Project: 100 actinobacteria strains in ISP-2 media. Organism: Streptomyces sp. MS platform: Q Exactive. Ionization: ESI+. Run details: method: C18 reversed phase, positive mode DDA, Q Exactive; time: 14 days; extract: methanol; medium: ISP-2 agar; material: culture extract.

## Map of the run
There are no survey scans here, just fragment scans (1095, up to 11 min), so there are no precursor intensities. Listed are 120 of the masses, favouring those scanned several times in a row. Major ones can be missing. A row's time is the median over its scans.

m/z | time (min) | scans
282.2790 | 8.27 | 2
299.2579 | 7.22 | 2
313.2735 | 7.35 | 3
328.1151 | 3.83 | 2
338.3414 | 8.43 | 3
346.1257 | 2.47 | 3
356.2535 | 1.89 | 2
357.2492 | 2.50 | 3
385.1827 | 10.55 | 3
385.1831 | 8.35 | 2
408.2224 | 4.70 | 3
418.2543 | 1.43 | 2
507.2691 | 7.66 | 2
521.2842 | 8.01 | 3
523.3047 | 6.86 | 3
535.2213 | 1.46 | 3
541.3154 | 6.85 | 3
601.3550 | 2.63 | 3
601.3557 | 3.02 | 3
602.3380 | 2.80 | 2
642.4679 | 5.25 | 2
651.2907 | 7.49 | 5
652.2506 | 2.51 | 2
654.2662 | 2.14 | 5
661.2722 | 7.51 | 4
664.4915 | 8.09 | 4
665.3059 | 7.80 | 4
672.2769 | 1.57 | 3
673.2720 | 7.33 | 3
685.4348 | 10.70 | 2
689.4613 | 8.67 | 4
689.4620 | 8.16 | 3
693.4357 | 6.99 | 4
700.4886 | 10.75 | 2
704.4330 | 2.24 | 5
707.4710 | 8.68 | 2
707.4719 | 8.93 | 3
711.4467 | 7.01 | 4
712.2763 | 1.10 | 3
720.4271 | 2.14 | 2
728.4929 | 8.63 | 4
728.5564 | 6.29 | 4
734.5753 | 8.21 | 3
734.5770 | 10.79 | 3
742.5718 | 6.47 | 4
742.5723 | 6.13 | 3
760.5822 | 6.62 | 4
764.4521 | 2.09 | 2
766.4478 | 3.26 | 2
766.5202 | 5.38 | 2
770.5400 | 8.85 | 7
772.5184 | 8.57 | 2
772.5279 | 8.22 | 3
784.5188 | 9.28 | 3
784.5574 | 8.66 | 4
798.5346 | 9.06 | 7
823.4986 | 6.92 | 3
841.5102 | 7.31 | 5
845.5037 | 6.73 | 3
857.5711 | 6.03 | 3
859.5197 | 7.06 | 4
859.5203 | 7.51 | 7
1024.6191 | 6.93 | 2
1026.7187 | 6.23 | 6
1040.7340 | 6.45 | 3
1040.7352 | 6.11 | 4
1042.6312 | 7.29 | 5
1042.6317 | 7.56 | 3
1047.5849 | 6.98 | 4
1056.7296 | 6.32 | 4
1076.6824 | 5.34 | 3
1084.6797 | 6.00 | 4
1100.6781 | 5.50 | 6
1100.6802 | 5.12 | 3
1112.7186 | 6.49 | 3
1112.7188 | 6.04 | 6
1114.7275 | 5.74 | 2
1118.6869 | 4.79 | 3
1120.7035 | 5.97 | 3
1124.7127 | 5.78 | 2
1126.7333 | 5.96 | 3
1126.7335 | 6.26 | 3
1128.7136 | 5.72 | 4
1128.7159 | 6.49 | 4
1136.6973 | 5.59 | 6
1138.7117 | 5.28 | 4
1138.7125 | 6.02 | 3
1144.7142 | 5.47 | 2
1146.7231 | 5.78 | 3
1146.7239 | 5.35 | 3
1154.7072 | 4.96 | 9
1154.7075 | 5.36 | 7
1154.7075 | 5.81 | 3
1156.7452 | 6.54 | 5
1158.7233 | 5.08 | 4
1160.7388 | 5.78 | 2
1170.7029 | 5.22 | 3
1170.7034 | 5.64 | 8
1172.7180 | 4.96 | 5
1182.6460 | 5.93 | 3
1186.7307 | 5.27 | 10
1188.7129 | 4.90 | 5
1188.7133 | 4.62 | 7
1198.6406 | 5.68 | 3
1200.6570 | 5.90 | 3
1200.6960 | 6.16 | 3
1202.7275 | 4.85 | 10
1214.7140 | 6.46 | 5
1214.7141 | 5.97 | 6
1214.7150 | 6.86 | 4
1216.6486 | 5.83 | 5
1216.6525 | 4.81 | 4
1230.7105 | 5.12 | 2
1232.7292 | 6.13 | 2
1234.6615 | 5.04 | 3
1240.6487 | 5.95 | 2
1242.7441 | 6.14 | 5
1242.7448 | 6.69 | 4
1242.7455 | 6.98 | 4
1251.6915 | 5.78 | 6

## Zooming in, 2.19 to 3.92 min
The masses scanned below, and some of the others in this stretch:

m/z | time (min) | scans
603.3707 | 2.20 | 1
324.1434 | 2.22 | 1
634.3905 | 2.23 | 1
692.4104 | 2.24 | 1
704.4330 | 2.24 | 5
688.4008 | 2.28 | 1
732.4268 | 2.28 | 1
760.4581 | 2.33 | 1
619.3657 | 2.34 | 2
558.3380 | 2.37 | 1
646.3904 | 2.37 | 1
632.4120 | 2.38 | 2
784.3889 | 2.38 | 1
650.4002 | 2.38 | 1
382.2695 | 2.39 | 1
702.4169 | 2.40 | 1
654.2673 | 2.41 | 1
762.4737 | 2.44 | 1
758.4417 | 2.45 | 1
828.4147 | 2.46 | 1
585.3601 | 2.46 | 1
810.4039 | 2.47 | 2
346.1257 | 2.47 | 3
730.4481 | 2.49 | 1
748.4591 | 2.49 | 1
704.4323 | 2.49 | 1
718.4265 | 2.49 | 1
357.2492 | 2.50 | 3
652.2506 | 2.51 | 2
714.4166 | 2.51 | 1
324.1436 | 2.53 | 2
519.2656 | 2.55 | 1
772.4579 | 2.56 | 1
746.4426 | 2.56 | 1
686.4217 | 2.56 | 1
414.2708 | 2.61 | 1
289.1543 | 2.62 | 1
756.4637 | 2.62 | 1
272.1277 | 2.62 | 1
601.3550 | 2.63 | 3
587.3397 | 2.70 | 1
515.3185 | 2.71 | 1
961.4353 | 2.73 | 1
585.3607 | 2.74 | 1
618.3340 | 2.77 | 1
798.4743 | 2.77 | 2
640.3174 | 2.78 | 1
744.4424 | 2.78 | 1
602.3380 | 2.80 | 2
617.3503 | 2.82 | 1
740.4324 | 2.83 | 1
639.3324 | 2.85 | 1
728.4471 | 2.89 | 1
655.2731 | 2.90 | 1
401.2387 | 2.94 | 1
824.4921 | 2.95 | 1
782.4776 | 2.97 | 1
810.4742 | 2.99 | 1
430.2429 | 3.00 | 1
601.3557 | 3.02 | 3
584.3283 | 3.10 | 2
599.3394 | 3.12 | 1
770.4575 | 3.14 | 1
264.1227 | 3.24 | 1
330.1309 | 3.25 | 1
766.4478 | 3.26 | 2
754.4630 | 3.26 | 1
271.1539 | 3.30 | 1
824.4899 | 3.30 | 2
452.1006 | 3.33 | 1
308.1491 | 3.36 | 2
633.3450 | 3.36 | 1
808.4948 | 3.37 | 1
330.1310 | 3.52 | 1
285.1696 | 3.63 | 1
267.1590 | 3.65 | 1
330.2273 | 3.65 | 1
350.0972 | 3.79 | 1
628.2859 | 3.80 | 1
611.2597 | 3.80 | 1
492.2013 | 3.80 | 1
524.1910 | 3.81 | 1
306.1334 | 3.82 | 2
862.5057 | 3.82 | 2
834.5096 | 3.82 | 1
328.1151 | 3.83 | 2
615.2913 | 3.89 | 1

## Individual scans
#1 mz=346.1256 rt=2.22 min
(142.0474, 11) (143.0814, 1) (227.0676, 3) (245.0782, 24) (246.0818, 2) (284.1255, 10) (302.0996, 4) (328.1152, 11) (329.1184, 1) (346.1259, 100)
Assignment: Ion C16H21NNaO6+, likely [M+Na]+ of C16H21NO6; structure open.
Fragment ions:
m/z 142.0474 C4H9NNaO3+
m/z 227.0676 C12H12NaO3+
m/z 245.0782 C12H14NaO4+
m/z 284.1255 C15H19NNaO3+ (loss of CH2O3)
m/z 302.0996 C14H17NNaO5+ (loss of C2H4O)
m/z 328.1152 C16H19NNaO5+ (loss of H2O)
m/z 346.1259 C16H21NNaO6+ precursor

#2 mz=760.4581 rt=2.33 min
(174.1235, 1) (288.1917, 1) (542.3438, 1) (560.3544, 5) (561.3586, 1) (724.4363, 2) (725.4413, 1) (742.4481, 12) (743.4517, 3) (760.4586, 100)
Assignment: Losses from the precursor: H2O to 742.4481, 2 H2O to 724.4363.

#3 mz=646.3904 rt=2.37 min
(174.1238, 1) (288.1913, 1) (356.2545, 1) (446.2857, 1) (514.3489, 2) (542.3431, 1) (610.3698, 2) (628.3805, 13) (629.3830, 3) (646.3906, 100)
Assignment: Losses from the precursor: H2O to 628.3805, 2 H2O to 610.3698, C5H8O4 to 514.3489. Small ions: 174.1238 C7H16N3O2+. Ranked ion formulas (unconfirmed): C31H56N3O11+, score 0.36.

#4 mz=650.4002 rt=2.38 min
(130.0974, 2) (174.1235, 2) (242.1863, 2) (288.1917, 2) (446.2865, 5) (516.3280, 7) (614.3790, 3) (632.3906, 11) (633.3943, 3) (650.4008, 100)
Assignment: Losses from the precursor: H2O to 632.3906, 2 H2O to 614.3790. Ranked ion formulas (unconfirmed): C34H56N3O9+, score 0.80. If right, neutral C34H55N3O9, [M+H]+. If C34H56N3O9+: fragment formulas: 632.3906 C34H54N3O8+, 614.3790 C34H52N3O7+, 516.3280 C25H46N3O8+, 446.2865 C21H40N3O7+, 288.1917 C13H26N3O4+, 242.1863 C12H24N3O2+, 174.1235 C7H16N3O2+, 130.0974 C5H12N3O+.

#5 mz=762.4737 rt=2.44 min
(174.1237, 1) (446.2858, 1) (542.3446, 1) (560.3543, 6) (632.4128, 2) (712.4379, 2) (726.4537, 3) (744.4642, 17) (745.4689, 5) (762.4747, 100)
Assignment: Losses from the precursor: H2O to 744.4642, 2 H2O to 726.4537. Small ions: 174.1237 C7H16N3O2+.

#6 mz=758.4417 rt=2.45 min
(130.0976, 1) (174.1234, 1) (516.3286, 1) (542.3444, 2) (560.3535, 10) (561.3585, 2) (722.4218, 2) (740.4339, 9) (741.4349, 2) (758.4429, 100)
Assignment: Losses from the precursor: 2 H2O to 722.4218. Small ions: 174.1234 C7H16N3O2+, 130.0976 C5H12N3O+.

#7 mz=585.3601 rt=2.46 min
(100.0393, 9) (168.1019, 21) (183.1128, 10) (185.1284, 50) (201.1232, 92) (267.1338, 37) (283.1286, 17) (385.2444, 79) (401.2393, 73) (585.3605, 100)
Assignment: Tentative: dehydroxynocardamine (C27H48N6O8, [M+H]+), C1(=O)CCC(=O)NCCCCCNC(=O)CCC(=O)N(O)CCCCCNC(=O)CCC(=O)N(O)CCCCCN1, or a close isomer.
Fragment ions:
m/z 100.0393 C4H6NO2+
m/z 168.1019 C9H14NO2+
m/z 183.1128 C9H15N2O2+
m/z 185.1284 C9H17N2O2+
m/z 201.1232 C9H17N2O3+
m/z 267.1338 C13H19N2O4+
m/z 283.1286 C13H19N2O5+
m/z 385.2444 C18H33N4O5+
m/z 401.2393 C18H33N4O6+
m/z 585.3605 C27H49N6O8+ precursor

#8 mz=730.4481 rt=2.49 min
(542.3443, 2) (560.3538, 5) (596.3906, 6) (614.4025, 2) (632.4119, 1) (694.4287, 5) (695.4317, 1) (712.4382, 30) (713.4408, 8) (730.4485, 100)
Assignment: Losses from the precursor: H2O to 712.4382, 2 H2O to 694.4287. Ranked ion formulas (unconfirmed): C36H64N3O12+, score 0.22.

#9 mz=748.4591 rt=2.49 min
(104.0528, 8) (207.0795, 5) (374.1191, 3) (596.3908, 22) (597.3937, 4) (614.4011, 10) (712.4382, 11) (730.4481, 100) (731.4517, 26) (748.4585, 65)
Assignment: Losses from the precursor: H2O to 730.4481, 2 H2O to 712.4382.

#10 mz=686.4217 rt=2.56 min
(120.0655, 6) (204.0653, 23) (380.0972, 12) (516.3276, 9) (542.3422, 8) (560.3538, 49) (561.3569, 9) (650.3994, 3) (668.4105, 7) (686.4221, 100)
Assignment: Losses from the precursor: H2O to 668.4105. Small ions: 120.0655 C4H10NO3+.

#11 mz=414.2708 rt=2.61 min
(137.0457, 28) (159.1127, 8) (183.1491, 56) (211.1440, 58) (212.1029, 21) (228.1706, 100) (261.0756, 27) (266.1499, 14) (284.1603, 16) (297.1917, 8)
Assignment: Ion C19H36N5O5+, likely [M+H]+ of C19H35N5O5; structure open.
Fragment ions:
m/z 137.0457 C5H5N4O+
m/z 159.1127 C7H15N2O2+
m/z 183.1491 C10H19N2O+
m/z 211.1440 C11H19N2O2+
m/z 212.1029 C9H14N3O3+
m/z 228.1706 C11H22N3O2+
m/z 266.1499 C13H20N3O3+
m/z 284.1603 C13H22N3O4+
m/z 297.1917 C14H25N4O3+

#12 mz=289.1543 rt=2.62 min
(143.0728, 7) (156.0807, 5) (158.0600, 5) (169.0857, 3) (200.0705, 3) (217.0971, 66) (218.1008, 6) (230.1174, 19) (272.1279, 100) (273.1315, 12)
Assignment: Ion C16H21N2O3+, likely [M+H]+ of C16H20N2O3; structure open.
Fragment ions:
m/z 156.0807 C11H10N+
m/z 158.0600 C10H8NO+
m/z 217.0971 C12H13N2O2+ (loss of C4H8O)
m/z 230.1174 C14H16NO2+ (loss of C2H5NO)
m/z 272.1279 C16H18NO3+ (loss of NH3)

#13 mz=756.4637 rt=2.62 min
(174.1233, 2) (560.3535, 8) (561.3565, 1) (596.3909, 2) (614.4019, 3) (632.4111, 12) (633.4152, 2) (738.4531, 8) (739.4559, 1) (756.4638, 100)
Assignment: Losses from the precursor: H2O to 738.4531. Small ions: 174.1233 C7H16N3O2+. Ranked ion formulas (unconfirmed): C38H66N3O12+, score 0.47.

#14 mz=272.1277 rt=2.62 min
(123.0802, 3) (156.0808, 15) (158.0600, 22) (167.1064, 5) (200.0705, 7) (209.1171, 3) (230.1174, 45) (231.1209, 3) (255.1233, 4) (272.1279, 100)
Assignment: Elutes with scan 12, and together they fit one molecule, C16H20N2O3, as [M+H]+ there and [M+H-NH3]+ here. So this ion is probably C16H18NO3+.
Fragment ions:
m/z 123.0802 C8H11O+
m/z 156.0808 C11H10N+
m/z 158.0600 C10H8NO+
m/z 167.1064 C10H15O2+
m/z 200.0705 C12H10NO2+ (loss of C4H8O)
m/z 230.1174 C14H16NO2+ (loss of C2H2O)
m/z 272.1279 C16H18NO3+ precursor

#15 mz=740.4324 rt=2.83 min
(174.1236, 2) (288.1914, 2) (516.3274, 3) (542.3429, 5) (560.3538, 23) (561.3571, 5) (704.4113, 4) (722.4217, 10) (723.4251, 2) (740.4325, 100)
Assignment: Ion C39H56F2N7O5+; neutral C39H55F2N7O5, RDBE 15; structure open.
Fragment ions:
m/z 174.1236 C7H16N3O2+
m/z 288.1914 C13H26N3O4+
m/z 704.4113 C39H52F2N7O3+ (loss of 2 H2O)
m/z 722.4217 C39H54F2N7O4+ (loss of H2O)
m/z 740.4325 C39H56F2N7O5+ precursor

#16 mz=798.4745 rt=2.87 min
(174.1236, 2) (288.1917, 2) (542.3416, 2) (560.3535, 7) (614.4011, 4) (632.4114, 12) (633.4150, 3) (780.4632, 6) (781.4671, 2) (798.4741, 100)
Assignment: Losses from the precursor: H2O to 780.4632. Small ions: 174.1236 C7H16N3O2+.

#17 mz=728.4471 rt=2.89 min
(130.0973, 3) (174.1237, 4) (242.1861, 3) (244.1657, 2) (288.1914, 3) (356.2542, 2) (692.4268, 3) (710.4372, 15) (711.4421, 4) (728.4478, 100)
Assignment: Ion C40H62N3O9+, likely [M+H]+ of C40H61N3O9; structure open.
Candidates for C40H61N3O9 [M+H]+, with the chance of each:
CC(O)CNC1=C2C3C(C=CC(C4=CNC(N)C=C4)CC34CC(O)C(O)CC4C1=O)CC1(CCO)C(C(C)(O)C(O)C3OCC(C)C3C)CCC21O, p=35%
CC(O)CNC1=C2C3C(C=CC(c4ccc(N)nc4)CC34CC(O)C(O)CC4C1O)CC1(CCO)C(C(C)(O)C(O)C3OCC(C)C3C)CCC21O (in silico), p=3%
not listed, p=62%
Fragment ions:
m/z 130.0973 C5H12N3O+
m/z 174.1237 C7H16N3O2+
m/z 242.1861 C12H24N3O2+
m/z 244.1657 C11H22N3O3+
m/z 288.1914 C13H26N3O4+
m/z 356.2542 C18H34N3O4+
m/z 692.4268 C40H58N3O7+ (loss of 2 H2O)
m/z 710.4372 C40H60N3O8+ (loss of H2O)
m/z 728.4478 C40H62N3O9+ precursor

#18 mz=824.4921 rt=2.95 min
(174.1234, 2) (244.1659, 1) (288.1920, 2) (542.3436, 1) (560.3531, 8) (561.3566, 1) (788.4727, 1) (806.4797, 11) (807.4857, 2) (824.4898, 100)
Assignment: Losses from the precursor: H2O to 806.4797, 2 H2O to 788.4727. Small ions: 174.1234 C7H16N3O2+.

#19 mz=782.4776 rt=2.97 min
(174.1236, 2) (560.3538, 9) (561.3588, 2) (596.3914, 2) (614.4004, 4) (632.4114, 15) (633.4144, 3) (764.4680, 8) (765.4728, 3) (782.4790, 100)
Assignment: Losses from the precursor: H2O to 764.4680. Small ions: 174.1236 C7H16N3O2+.

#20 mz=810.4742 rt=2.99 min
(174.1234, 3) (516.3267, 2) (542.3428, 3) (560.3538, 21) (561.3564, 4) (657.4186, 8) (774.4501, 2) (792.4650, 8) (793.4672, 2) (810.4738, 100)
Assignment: Losses from the precursor: H2O to 792.4650. Small ions: 174.1234 C7H16N3O2+.

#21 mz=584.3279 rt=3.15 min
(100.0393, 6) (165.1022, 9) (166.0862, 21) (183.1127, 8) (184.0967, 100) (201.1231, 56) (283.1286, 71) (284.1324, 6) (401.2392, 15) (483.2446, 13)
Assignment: Ion C27H46N5O9+, likely [M+H]+ of C27H45N5O9; structure open.
Fragment ions:
m/z 100.0393 C4H6NO2+
m/z 165.1022 C9H13N2O+
m/z 166.0862 C9H12NO2+
m/z 183.1127 C9H15N2O2+
m/z 184.0967 C9H14NO3+
m/z 201.1231 C9H17N2O3+
m/z 283.1286 C13H19N2O5+
m/z 401.2392 C18H33N4O6+
m/z 483.2446 C22H35N4O8+

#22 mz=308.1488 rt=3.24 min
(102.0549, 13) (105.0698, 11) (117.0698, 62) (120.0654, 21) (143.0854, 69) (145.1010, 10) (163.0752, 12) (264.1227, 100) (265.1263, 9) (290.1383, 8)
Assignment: Ion C16H22NO5+, likely [M+H]+ of C16H21NO5; structure open. Class: Carboxylic acids and derivatives.
Fragment ions:
m/z 102.0549 C4H8NO2+
m/z 105.0698 C8H9+
m/z 117.0698 C9H9+
m/z 120.0654 C4H10NO3+
m/z 143.0854 C11H11+
m/z 145.1010 C11H13+
m/z 163.0752 C10H11O2+
m/z 264.1227 C14H18NO4+ (loss of C2H4O)
m/z 290.1383 C16H20NO4+ (loss of H2O)

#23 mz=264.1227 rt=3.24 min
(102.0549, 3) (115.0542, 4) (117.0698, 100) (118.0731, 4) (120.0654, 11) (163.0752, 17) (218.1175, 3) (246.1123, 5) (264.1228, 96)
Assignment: Composition C14H18NO4+; not identified further. Class: Carboxylic acids and derivatives.
Fragment ions:
m/z 117.0698 C9H9+
m/z 120.0654 C4H10NO3+
m/z 163.0752 C10H11O2+
m/z 246.1123 C14H16NO3+ (loss of H2O)
m/z 264.1228 C14H18NO4+ precursor

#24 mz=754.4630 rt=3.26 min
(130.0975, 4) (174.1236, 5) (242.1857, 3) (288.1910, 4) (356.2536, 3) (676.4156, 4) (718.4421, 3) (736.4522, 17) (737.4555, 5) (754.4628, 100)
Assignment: Losses from the precursor: H2O to 736.4522, 2 H2O to 718.4421, C6H6 to 676.4156. Small ions: 174.1236 C7H16N3O2+, 130.0975 C5H12N3O+. Ranked ion formulas (unconfirmed): C40H65N3NaO9+, score 0.40.

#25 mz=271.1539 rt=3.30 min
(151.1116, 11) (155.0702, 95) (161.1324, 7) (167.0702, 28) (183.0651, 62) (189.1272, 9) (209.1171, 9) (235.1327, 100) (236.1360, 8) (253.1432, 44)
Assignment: Composition C14H23O5+; not identified further. Class: Pyrans.
Fragment ions:
m/z 151.1116 C10H15O+
m/z 155.0702 C8H11O3+
m/z 161.1324 C12H17+
m/z 167.0702 C9H11O3+
m/z 183.0651 C9H11O4+ (loss of C5H12O)
m/z 189.1272 C13H17O+
m/z 209.1171 C12H17O3+ (loss of C2H6O2)
m/z 235.1327 C14H19O3+ (loss of 2 H2O)
m/z 253.1432 C14H21O4+ (loss of H2O)

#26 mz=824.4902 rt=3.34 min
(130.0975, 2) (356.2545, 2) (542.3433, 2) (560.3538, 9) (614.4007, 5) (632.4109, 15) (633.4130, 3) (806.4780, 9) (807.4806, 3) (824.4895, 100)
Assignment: Losses from the precursor: H2O to 806.4780. Small ions: 130.0975 C5H12N3O+.

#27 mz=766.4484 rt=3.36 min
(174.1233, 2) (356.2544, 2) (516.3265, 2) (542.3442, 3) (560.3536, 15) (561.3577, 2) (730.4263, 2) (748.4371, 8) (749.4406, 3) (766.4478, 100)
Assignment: Losses from the precursor: H2O to 748.4371, 2 H2O to 730.4263. Small ions: 174.1233 C7H16N3O2+.

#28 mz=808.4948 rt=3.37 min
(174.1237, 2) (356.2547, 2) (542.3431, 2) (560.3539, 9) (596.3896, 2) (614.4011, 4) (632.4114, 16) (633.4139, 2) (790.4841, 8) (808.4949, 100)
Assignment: Losses from the precursor: H2O to 790.4841. Small ions: 174.1237 C7H16N3O2+.

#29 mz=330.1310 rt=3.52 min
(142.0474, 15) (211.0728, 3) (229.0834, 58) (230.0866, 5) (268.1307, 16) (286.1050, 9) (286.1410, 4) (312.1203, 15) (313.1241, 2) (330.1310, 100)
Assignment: Ion C16H21NNaO5+, likely [M+Na]+ of C16H21NO5; structure open.
Fragment ions:
m/z 142.0474 C4H9NNaO3+
m/z 211.0728 C12H12NaO2+
m/z 229.0834 C12H14NaO3+
m/z 268.1307 C15H19NNaO2+ (loss of CH2O3)
m/z 286.1050 C14H17NNaO4+ (loss of C2H4O)
m/z 286.1410 C15H21NNaO3+ (loss of CO2)
m/z 312.1203 C16H19NNaO4+ (loss of H2O)
m/z 330.1310 C16H21NNaO5+ precursor

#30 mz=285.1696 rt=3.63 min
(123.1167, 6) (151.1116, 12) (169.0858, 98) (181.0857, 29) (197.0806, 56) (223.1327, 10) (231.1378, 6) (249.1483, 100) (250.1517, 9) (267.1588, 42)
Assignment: Composition C15H25O5+; not identified further.
Fragment ions:
m/z 123.1167 C9H15+
m/z 151.1116 C10H15O+
m/z 169.0858 C9H13O3+
m/z 181.0857 C10H13O3+
m/z 197.0806 C10H13O4+ (loss of C5H12O)
m/z 223.1327 C13H19O3+ (loss of C2H6O2)
m/z 231.1378 C15H19O2+ (loss of 3 H2O)
m/z 249.1483 C15H21O3+ (loss of 2 H2O)
m/z 267.1588 C15H23O4+ (loss of H2O)

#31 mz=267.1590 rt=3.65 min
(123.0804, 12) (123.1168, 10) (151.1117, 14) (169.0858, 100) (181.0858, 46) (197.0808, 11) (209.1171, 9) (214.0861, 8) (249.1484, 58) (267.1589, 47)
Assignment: Composition C15H23O4+; not identified further.
Fragment ions:
m/z 123.0804 C8H11O+
m/z 123.1168 C9H15+
m/z 151.1117 C10H15O+
m/z 169.0858 C9H13O3+ (loss of C6H10O)
m/z 181.0858 C10H13O3+ (loss of C5H10O)
m/z 197.0808 C10H13O4+ (loss of C5H10)
m/z 209.1171 C12H17O3+ (loss of C3H6O)
m/z 249.1484 C15H21O3+ (loss of H2O)
m/z 267.1589 C15H23O4+ precursor

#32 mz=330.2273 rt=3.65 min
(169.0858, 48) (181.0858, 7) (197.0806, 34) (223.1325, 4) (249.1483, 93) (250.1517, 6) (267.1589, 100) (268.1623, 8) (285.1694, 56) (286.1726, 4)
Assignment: Ion C17H32NO5+, likely [M+NH4]+ of C17H28O5; structure open.
Fragment ions:
m/z 169.0858 C9H13O3+
m/z 181.0858 C10H13O3+
m/z 249.1483 C15H21O3+
m/z 267.1589 C15H23O4+
m/z 285.1694 C15H25O5+ (loss of C2H7N)

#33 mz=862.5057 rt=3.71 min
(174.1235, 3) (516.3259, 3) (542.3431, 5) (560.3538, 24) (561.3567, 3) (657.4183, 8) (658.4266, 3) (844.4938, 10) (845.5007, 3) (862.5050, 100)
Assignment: Losses from the precursor: H2O to 844.4938. Small ions: 174.1235 C7H16N3O2+.

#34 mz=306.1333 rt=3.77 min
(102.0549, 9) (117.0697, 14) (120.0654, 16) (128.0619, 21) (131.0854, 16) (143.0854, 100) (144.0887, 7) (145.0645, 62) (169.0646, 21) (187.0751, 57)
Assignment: Ion C16H20NO5+, likely [M+H]+ of C16H19NO5; structure open.
Fragment ions:
m/z 102.0549 C4H8NO2+
m/z 117.0697 C9H9+
m/z 120.0654 C4H10NO3+
m/z 128.0619 C10H8+•
m/z 131.0854 C10H11+
m/z 143.0854 C11H11+
m/z 145.0645 C10H9O+
m/z 169.0646 C12H9O+
m/z 187.0751 C12H11O2+

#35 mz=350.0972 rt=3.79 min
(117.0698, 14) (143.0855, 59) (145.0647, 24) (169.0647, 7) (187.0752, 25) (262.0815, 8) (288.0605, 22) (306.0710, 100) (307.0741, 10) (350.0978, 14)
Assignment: Appears at about the same time as scan 34, and the two masses fit one molecule, C16H19NO5, as [M+H]+ there and [M+2Na-H]+ here. Going by this scan only: Small ions: 143.0855 C11H11+, 117.0698 C9H9+. Ranked ion formulas (unconfirmed): C11H22NNaO8P+, score 0.31; C15H16N3O7+, score 0.10.

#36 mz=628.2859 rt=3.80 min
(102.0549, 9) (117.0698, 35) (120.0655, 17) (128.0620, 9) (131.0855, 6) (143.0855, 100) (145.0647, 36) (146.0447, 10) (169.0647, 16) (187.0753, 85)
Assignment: Comes out with scan 34, and the two masses fit one molecule, C16H19NO5, as [M+H]+ there and [2M+NH4]+ here. Going by this scan only: Small ions: 146.0447 C5H8NO4+, 143.0855 C11H11+, 131.0855 C10H11+, 120.0655 C4H10NO3+, 117.0698 C9H9+, 102.0549 C4H8NO2+. Ranked ion formulas (unconfirmed): C32H42N3O10+, score 0.11.

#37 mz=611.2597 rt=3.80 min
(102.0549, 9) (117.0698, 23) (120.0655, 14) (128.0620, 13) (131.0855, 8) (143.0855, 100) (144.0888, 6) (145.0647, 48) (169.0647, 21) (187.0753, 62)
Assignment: Appears at about the same time as scan 34, and the two masses fit one molecule, C16H19NO5, as [M+H]+ there and [2M+H]+ here. Without that clue: Small ions: 143.0855 C11H11+, 131.0855 C10H11+, 120.0655 C4H10NO3+, 117.0698 C9H9+, 102.0549 C4H8NO2+. Ranked ion formulas (unconfirmed): C32H39N2O10+, score 0.22.

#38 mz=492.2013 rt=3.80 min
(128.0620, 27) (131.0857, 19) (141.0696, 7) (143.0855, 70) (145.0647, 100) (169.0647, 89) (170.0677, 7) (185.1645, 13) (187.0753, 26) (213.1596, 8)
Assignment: Small ions: 143.0855 C11H11+, 141.0696 C11H9+, 131.0857 C10H11+.

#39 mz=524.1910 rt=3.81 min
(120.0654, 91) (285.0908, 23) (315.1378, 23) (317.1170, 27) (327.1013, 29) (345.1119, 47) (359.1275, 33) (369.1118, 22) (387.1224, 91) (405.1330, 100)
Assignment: Ion formula probably C28H30NO9+.
Fragment ions:
m/z 120.0654 C4H10NO3+
m/z 285.0908 C20H13O2+
m/z 315.1378 C22H19O2+
m/z 317.1170 C21H17O3+
m/z 327.1013 C22H15O3+
m/z 345.1119 C22H17O4+
m/z 359.1275 C23H19O4+
m/z 387.1224 C24H19O5+
m/z 405.1330 C24H21O6+

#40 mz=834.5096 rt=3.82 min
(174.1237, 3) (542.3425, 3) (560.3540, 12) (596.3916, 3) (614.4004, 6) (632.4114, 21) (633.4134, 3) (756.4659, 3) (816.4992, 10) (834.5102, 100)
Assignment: Losses from the precursor: H2O to 816.4992. Small ions: 174.1237 C7H16N3O2+.

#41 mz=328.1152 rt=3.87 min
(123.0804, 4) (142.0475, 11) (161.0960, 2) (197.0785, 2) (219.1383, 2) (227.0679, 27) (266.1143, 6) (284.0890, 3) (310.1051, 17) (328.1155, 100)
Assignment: Comes out with scan 34, and together they fit one molecule, C16H19NO5, as [M+H]+ there and [M+Na]+ here. The ion is then C16H19NNaO5+.
Fragment ions:
m/z 123.0804 C8H11O+
m/z 142.0475 C4H9NNaO3+
m/z 161.0960 C11H13O+
m/z 197.0785 C8H14NaO4+
m/z 219.1383 C14H19O2+
m/z 227.0679 C12H12NaO3+
m/z 266.1143 C15H17NNaO2+ (loss of CH2O3)
m/z 284.0890 C14H15NNaO4+ (loss of C2H4O)
m/z 310.1051 C16H17NNaO4+ (loss of H2O)
m/z 328.1155 C16H19NNaO5+ precursor

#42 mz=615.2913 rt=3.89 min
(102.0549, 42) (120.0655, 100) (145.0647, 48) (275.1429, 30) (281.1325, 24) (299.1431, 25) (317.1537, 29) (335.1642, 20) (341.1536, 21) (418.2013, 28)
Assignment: Small ions: 120.0655 C4H10NO3+, 102.0549 C4H8NO2+. Ranked ion formulas (unconfirmed): C32H43N2O10+, score 0.18.

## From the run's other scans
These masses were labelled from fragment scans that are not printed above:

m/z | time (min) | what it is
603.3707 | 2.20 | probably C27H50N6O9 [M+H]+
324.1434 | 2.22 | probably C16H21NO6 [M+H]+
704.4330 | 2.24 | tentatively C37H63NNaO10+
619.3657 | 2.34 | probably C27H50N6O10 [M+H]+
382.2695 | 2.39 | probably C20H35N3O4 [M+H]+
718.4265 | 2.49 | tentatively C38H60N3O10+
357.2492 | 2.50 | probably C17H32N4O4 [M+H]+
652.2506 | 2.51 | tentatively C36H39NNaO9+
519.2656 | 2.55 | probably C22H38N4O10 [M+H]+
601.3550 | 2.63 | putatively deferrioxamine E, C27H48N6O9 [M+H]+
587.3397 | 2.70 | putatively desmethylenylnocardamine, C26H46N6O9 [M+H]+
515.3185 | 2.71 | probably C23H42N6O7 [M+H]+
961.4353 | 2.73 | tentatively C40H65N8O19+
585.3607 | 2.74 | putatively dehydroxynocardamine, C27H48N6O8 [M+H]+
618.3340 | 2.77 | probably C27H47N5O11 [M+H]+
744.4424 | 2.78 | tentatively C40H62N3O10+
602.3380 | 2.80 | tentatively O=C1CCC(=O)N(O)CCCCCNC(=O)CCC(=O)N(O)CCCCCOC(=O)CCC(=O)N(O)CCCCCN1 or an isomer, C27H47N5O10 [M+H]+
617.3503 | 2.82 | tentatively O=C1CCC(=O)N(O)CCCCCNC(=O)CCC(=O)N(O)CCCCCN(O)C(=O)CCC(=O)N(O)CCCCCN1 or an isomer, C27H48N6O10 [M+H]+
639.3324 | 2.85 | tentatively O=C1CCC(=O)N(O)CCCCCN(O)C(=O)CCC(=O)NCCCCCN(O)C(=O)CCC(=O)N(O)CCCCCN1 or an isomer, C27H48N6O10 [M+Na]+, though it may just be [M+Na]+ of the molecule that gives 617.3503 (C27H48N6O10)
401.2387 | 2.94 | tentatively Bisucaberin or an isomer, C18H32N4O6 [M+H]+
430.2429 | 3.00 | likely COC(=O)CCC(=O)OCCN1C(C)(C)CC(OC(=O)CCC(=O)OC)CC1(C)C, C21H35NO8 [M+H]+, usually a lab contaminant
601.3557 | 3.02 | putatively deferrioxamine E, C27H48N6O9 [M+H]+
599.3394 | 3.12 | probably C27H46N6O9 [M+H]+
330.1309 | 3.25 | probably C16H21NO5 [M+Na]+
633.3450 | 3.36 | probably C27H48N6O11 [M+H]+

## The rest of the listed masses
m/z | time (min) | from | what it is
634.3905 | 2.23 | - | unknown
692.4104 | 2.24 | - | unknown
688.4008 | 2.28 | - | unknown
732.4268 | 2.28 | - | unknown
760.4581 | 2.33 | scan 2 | unknown
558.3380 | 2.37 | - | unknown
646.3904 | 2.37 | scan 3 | unknown
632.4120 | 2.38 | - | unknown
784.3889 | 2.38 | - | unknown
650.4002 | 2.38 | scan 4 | unknown
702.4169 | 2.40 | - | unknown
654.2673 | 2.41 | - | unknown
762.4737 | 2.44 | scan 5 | unknown
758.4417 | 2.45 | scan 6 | unknown
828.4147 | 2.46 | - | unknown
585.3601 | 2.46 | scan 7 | tentatively dehydroxynocardamine or an isomer, C27H48N6O8 [M+H]+
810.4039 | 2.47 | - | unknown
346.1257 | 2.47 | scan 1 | probably C16H21NO6 [M+Na]+
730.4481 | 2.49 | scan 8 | unknown
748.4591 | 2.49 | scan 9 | unknown
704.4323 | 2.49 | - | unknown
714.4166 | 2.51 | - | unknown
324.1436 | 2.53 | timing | probably [M+H]+ of the molecule that gives 346.1257 (C16H21NO6)
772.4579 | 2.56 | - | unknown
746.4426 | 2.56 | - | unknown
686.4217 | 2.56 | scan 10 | unknown
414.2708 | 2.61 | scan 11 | probably C19H35N5O5 [M+H]+
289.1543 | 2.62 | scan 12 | probably C16H20N2O3 [M+H]+
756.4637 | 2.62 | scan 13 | unknown
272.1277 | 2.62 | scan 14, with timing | probably [M+H-NH3]+ of the molecule that gives 289.1543 (C16H20N2O3)
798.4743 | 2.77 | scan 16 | unknown
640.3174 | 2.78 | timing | probably [M+Na]+ of the molecule that gives 618.3340 (C27H47N5O11)
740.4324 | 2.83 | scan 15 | C39H56F2N7O5+
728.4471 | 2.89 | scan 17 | probably C40H61N3O9 [M+H]+
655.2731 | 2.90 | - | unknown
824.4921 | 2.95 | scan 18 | unknown
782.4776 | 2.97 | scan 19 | unknown
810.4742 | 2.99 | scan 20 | unknown
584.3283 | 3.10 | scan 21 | probably C27H45N5O9 [M+H]+
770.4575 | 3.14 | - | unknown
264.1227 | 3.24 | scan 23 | C14H18NO4+
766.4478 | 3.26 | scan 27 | unknown
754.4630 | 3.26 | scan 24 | unknown
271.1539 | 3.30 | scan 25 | C14H23O5+
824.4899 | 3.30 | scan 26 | unknown
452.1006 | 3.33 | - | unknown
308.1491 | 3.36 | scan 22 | probably C16H21NO5 [M+H]+
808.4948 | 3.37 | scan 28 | unknown
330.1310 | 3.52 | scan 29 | probably C16H21NO5 [M+Na]+
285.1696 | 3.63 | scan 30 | C15H25O5+
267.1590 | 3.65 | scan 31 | C15H23O4+
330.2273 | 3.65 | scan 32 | probably C17H28O5 [M+NH4]+
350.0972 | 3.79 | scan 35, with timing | probably [M+2Na-H]+ of the molecule that gives 306.1334 (C16H19NO5)
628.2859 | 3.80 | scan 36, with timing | probably [2M+NH4]+ of the molecule that gives 306.1334 (C16H19NO5)
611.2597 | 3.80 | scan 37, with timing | probably [2M+H]+ of the molecule that gives 306.1334 (C16H19NO5)
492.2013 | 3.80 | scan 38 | unknown
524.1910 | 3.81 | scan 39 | tentatively C28H30NO9+
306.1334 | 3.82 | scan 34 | probably C16H19NO5 [M+H]+
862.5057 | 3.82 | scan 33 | unknown
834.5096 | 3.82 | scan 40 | unknown
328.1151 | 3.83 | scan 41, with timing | probably [M+Na]+ of the molecule that gives 306.1334 (C16H19NO5)
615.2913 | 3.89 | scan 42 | unknown

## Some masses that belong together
- At 2.47 min, 2 masses probably come from one molecule, C16H21NO6: 346.1257 [M+Na]+ and 324.1436 [M+H]+.
- At 2.62 min, 2 masses probably come from one molecule, C16H20N2O3: 289.1543 [M+H]+ and 272.1277 [M+H-NH3]+.
- At 2.77 min, 2 masses probably come from one molecule, C27H47N5O11: 618.3340 [M+H]+ and 640.3174 [M+Na]+.
- At 3.82 min, 5 masses probably come from one molecule, C16H19NO5: 306.1334 [M+H]+, 328.1151 [M+Na]+, 350.0972 [M+2Na-H]+, 611.2597 [2M+H]+ and 628.2859 [2M+NH4]+.